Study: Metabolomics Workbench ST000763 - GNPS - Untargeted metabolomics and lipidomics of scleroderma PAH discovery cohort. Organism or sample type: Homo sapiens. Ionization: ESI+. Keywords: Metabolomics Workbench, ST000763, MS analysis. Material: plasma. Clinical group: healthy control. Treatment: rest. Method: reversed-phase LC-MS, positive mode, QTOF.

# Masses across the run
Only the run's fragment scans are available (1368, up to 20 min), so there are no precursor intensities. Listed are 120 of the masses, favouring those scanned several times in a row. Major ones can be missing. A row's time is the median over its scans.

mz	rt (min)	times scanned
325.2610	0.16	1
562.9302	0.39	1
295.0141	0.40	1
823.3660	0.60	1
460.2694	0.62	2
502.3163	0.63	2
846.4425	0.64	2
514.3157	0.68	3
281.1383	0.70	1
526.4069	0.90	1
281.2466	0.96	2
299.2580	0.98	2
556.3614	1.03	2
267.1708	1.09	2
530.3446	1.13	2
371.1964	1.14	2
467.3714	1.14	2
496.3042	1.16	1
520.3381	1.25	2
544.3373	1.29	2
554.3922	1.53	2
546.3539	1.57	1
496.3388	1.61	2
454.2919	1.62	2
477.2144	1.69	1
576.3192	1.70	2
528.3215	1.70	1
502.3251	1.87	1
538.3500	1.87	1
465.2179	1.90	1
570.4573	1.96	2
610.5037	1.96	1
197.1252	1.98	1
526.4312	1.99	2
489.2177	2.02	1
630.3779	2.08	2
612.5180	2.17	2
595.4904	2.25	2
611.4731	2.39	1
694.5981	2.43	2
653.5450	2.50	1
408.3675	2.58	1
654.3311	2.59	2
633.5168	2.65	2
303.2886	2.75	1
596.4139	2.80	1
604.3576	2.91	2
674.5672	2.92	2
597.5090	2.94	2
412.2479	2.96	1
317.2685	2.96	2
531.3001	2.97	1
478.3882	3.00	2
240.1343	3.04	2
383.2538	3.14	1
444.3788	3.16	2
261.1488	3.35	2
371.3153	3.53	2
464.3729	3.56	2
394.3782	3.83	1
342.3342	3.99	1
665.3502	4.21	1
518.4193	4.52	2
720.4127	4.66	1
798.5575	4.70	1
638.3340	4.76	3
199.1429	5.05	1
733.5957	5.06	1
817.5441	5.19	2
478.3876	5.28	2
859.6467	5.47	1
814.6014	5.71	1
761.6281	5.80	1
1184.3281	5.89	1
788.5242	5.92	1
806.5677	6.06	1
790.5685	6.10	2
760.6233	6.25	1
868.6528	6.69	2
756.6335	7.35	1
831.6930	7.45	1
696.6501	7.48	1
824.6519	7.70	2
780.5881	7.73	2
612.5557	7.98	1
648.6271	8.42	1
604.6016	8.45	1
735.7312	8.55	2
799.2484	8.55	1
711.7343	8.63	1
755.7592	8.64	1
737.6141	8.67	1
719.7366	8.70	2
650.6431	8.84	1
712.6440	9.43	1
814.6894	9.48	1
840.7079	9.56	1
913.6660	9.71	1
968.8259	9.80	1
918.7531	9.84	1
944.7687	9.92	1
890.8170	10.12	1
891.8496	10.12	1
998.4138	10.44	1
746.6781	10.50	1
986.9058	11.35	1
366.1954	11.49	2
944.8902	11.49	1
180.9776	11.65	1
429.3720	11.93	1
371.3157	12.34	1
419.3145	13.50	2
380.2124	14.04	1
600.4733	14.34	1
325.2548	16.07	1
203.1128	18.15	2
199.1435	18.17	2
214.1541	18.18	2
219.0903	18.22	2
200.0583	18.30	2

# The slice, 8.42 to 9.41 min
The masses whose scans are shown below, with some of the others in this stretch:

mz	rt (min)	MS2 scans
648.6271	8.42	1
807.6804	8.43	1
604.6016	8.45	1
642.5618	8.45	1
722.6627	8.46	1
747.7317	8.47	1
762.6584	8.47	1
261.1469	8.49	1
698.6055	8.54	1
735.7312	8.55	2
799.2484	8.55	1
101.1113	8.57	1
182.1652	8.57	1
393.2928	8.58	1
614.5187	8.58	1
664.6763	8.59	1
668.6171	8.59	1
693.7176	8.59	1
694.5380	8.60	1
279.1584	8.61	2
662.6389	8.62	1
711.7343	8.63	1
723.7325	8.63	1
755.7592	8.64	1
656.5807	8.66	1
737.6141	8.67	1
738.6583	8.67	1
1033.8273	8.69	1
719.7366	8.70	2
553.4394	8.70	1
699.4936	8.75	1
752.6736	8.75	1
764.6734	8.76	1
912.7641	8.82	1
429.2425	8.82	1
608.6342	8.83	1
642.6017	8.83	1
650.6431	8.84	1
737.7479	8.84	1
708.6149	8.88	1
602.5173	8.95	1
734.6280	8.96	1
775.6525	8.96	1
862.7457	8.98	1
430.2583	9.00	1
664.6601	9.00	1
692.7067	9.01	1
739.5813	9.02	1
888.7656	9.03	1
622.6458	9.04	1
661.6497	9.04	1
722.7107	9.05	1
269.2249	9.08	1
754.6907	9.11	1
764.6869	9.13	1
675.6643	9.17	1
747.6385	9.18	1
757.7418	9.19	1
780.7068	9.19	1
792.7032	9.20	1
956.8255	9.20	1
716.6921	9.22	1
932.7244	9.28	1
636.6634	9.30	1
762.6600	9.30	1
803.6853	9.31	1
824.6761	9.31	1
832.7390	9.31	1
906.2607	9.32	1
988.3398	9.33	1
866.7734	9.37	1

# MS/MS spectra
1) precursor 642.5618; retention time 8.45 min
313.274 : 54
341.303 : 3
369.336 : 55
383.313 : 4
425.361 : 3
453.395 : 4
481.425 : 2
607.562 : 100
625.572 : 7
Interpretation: Best ion formula, uncertain: C38H76NO6+. Estimated probability 0.88. Class: Glycerolipids. This scan alone may not settle the call.

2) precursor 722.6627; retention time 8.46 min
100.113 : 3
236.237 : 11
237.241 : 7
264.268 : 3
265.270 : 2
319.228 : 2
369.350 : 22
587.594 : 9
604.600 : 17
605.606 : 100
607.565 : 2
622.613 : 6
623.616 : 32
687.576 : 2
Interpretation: Best ion formula, uncertain: C45H88NO5+. Estimated probability 0.57.

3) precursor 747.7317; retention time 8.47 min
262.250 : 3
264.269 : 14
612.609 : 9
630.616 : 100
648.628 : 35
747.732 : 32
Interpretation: Tentatively the lipid Cer 48:3;O2 (C48H91NO3, [M+NH4]+). Estimated probability 0.64.

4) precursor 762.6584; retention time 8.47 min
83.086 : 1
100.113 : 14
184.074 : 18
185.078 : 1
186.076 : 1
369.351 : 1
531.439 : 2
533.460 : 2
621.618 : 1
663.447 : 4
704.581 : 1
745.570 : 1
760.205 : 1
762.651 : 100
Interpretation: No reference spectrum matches. No formula scored well. Low-mass fragments fit 100.113 C6H14N+, 83.086 C6H11+.

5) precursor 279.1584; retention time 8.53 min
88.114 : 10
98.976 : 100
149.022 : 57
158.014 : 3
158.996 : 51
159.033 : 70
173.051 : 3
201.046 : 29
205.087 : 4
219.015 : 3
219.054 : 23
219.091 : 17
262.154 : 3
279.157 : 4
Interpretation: Reads as calcium adduct ion (CaC10H27N2O4+). Estimated probability 0.73.

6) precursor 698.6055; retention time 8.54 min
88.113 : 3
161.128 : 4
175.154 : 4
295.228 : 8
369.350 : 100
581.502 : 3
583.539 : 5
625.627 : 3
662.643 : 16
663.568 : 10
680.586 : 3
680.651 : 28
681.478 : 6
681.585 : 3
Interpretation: Ion C45H80NO4+, likely [M+NH4]+ of C45H76O4; structure open. Estimated probability 0.82. Class: Steroids and steroid derivatives. This scan alone may not settle the call.

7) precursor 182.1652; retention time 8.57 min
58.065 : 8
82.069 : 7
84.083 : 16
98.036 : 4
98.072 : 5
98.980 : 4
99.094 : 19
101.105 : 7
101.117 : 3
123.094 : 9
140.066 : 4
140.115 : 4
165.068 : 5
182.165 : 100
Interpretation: Best ion formula, uncertain: C10H20N3+. This spectrum alone may not be enough to confirm it.

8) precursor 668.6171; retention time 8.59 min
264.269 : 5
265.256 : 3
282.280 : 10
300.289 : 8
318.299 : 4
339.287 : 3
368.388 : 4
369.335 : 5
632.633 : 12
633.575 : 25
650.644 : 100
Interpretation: Composition C41H82NO5+; not identified further. This scan alone may not settle the call.

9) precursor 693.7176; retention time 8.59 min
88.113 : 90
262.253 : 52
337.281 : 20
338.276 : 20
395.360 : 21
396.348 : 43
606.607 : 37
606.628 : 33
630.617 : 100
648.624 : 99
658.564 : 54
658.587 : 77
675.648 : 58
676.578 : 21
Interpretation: Likely inorganic or metal-containing ion. Estimated probability 0.80.

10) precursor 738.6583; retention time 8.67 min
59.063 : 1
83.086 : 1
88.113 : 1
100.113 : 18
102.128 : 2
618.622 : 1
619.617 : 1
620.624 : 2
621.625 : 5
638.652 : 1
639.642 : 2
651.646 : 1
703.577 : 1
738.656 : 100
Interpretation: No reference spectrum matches. No formula scored well. Low-mass fragments fit 102.128 C6H16N+, 100.113 C6H14N+.

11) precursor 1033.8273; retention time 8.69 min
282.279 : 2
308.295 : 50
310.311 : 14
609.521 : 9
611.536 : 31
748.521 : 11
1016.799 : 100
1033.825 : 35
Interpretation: Best ion formula, uncertain: C61H114N2O8P+.

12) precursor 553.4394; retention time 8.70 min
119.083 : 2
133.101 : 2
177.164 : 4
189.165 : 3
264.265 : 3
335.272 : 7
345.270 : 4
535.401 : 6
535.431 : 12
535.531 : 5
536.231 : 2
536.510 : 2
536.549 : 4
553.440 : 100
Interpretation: Fragment formulas: 535.431 C40H55+, 177.164 C13H21+, 133.101 C10H13+. Best ion formula, uncertain: C40H57O+.

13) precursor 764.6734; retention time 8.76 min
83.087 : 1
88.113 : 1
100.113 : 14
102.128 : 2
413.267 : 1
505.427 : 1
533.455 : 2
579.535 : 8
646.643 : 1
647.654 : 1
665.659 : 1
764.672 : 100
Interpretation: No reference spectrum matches. No formula scored well. Low-mass fragments fit 102.128 C6H16N+, 100.113 C6H14N+, 88.113 C5H14N+.

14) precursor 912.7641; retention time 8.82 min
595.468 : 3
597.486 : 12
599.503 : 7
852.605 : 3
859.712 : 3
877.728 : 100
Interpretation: Best ion formula, uncertain: C57H102NO7+.

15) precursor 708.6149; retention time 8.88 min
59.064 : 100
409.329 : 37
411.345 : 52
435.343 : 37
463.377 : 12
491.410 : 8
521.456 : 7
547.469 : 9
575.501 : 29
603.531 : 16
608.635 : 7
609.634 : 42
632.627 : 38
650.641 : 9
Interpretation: triacylglycerol; TG 40:2; C43H78O6; [M+NH4]+.

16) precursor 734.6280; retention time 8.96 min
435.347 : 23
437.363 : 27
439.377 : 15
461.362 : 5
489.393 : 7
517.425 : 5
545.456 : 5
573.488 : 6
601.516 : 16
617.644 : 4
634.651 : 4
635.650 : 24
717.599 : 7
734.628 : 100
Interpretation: triacylglycerol; TG 42:3; C45H80O6; [M+NH4]+.

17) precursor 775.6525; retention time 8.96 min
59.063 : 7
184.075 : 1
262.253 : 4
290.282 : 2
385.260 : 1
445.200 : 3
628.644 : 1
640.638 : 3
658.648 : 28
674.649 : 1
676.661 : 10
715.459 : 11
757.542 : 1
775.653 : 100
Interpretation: Composition C47H87N2O6+; not identified further. This ion alone may not settle the call. Estimated probability 0.93.

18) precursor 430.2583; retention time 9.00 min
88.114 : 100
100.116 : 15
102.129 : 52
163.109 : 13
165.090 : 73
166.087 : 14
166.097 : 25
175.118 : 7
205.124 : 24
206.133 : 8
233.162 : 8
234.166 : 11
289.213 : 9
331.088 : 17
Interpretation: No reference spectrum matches. No formula scored well. Low-mass fragments fit 166.097 C8H12N3O+, 166.087 C9H12NO2+.

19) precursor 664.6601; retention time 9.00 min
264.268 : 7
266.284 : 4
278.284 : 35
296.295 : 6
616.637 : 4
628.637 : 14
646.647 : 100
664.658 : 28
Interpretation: Composition C43H86NO3+; not identified further. Estimated probability 1.00. Class: Sphingolipids.

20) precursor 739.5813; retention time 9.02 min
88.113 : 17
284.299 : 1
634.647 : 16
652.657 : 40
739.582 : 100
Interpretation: Appears at about the same time as scan 16, and the two masses fit one molecule, C45H80O6, as [M+NH4]+ there and [M+Na]+ here. The ion is then C45H80NaO6+.

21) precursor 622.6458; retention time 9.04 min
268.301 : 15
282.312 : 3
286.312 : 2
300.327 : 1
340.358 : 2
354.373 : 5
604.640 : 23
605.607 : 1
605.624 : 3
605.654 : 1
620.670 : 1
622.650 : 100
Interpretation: Peaks explained: 605.624 C41H81O2+, 604.640 C41H82NO+, 354.373 C23H48NO+, 268.301 C18H38N+. Ion C41H84NO2+, likely [M+H]+ of C41H83NO2; structure open. Estimated probability 0.97. Class: Fatty Acyls.
Structure candidates for C41H83NO2 [M+H]+, most likely first: CCCCCCCCCCCCCCCCCCCCCCC(=O)NC(C)C(O)CCCCCCCCCCCCCCC (in silico): 0.19; not listed: 0.81

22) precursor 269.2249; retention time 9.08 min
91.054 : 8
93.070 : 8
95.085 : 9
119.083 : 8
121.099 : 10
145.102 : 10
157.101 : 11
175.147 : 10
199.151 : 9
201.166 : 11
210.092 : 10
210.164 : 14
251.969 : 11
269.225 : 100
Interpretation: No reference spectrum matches. No formula scored well. Low-mass fragments fit 157.101 C12H13+, 95.085 C7H11+, 93.070 C7H9+, 91.054 C7H7+.

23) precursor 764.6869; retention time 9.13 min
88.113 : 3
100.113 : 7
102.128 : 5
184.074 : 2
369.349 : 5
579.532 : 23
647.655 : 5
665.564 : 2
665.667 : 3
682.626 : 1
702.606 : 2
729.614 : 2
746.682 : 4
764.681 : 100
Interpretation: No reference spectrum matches. No formula scored well. Neutral losses: H2O to 746.682. Low-mass fragments fit 102.128 C6H16N+, 100.113 C6H14N+.

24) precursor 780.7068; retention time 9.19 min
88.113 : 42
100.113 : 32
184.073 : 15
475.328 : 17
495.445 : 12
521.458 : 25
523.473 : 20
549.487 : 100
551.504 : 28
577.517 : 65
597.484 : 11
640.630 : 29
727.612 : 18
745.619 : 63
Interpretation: Composition C48H94NO6+; not identified further. Estimated probability 0.94. Class: Glycerolipids.

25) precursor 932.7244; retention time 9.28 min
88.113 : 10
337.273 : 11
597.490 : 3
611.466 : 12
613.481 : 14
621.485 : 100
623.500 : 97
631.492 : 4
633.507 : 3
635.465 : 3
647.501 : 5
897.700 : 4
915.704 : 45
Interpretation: Best ion formula, uncertain: C59H98NO7+. Estimated probability 0.59.

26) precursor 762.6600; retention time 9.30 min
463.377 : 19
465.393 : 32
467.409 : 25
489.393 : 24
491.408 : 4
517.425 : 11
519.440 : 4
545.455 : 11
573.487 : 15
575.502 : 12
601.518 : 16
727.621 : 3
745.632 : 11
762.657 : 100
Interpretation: Lipid: TG 44:3 (C47H84O6, [M+NH4]+).

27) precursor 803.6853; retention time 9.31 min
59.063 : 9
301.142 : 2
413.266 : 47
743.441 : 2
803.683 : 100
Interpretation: Composition C49H91N2O6+; not identified further. This ion alone may not settle the call. Estimated probability 0.94.

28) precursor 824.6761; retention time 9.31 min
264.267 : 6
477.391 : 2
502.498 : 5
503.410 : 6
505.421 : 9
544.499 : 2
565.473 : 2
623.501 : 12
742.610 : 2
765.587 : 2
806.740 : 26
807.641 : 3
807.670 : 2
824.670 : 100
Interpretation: [M+NH4]+ of TG 49:7, C52H86O6 (rule-based lipid annotation). Sum composition; the individual chains are not resolved.

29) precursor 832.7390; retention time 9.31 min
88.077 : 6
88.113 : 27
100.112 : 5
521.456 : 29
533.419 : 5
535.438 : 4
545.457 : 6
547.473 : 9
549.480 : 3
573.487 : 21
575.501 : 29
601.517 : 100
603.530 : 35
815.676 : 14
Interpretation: Assigned ions: 601.517 C39H69O4+, 575.501 C37H67O4+. Composition C52H98NO6+; not identified further. Estimated probability 0.99. Class: Glycerolipids.

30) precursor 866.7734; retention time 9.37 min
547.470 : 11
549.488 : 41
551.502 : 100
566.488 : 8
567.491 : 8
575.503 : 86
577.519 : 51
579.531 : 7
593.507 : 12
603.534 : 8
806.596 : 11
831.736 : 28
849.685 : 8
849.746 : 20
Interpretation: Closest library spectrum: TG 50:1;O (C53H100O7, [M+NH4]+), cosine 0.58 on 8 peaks; too weak to name it. No formula scored well. Neutral losses: H2O + NH3 to 831.736.

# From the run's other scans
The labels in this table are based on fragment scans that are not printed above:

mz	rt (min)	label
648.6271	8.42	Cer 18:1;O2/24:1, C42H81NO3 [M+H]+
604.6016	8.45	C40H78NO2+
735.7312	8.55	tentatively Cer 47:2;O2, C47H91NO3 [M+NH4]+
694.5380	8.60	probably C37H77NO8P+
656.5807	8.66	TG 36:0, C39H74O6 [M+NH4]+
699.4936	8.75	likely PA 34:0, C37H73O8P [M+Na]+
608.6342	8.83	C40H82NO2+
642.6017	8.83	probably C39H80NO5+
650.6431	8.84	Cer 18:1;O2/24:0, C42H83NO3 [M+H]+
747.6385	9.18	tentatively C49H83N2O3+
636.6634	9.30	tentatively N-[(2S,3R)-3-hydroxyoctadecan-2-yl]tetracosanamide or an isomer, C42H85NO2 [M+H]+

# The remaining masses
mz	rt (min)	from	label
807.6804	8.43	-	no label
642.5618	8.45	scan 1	tentatively C38H76NO6+
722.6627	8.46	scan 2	tentatively C45H88NO5+
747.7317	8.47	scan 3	tentatively Cer 48:3;O2, C48H91NO3 [M+NH4]+
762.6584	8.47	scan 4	no label
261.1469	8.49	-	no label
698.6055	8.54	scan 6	probably C45H76O4 [M+NH4]+
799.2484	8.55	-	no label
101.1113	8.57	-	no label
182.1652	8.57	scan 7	tentatively C10H20N3+
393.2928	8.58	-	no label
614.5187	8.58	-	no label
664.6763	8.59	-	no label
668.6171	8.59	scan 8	probably C41H82NO5+
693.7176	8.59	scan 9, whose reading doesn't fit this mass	no label
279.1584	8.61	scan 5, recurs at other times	probably a calcium adduct ion (perhaps background, or a peak's tail)
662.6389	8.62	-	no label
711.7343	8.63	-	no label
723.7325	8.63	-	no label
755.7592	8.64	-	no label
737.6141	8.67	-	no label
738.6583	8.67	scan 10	no label
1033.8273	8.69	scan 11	tentatively C61H114N2O8P+
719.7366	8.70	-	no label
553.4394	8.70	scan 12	tentatively C40H57O+
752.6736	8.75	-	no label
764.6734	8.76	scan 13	no label
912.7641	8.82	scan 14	tentatively C57H102NO7+
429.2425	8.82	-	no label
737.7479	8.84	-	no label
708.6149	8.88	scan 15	TG 40:2, C43H78O6 [M+NH4]+
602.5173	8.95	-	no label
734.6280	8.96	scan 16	TG 42:3, C45H80O6 [M+NH4]+
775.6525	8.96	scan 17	probably C47H87N2O6+
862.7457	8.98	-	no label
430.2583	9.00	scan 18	no label
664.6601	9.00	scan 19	C43H86NO3+
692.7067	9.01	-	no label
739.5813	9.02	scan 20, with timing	probably [M+Na]+ of the molecule that gives 734.6280 (TG 42:3)
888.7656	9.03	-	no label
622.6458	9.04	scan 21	probably C41H83NO2 [M+H]+
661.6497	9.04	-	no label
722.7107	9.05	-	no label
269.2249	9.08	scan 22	no label
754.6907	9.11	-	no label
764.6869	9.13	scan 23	no label
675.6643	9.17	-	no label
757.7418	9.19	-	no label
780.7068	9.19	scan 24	C48H94NO6+
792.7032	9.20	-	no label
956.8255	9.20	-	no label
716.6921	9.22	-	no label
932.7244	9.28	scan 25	tentatively C59H98NO7+
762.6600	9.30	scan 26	TG 44:3, C47H84O6 [M+NH4]+
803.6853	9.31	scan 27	probably C49H91N2O6+
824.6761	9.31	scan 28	TG 49:7, C52H86O6 [M+NH4]+
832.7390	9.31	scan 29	C52H98NO6+
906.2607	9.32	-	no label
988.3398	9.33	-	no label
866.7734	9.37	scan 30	no label

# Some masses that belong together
- At 8.96 min, 2 masses probably come from one molecule, TG 42:3 (C45H80O6): 734.6280 [M+NH4]+ and 739.5813 [M+Na]+.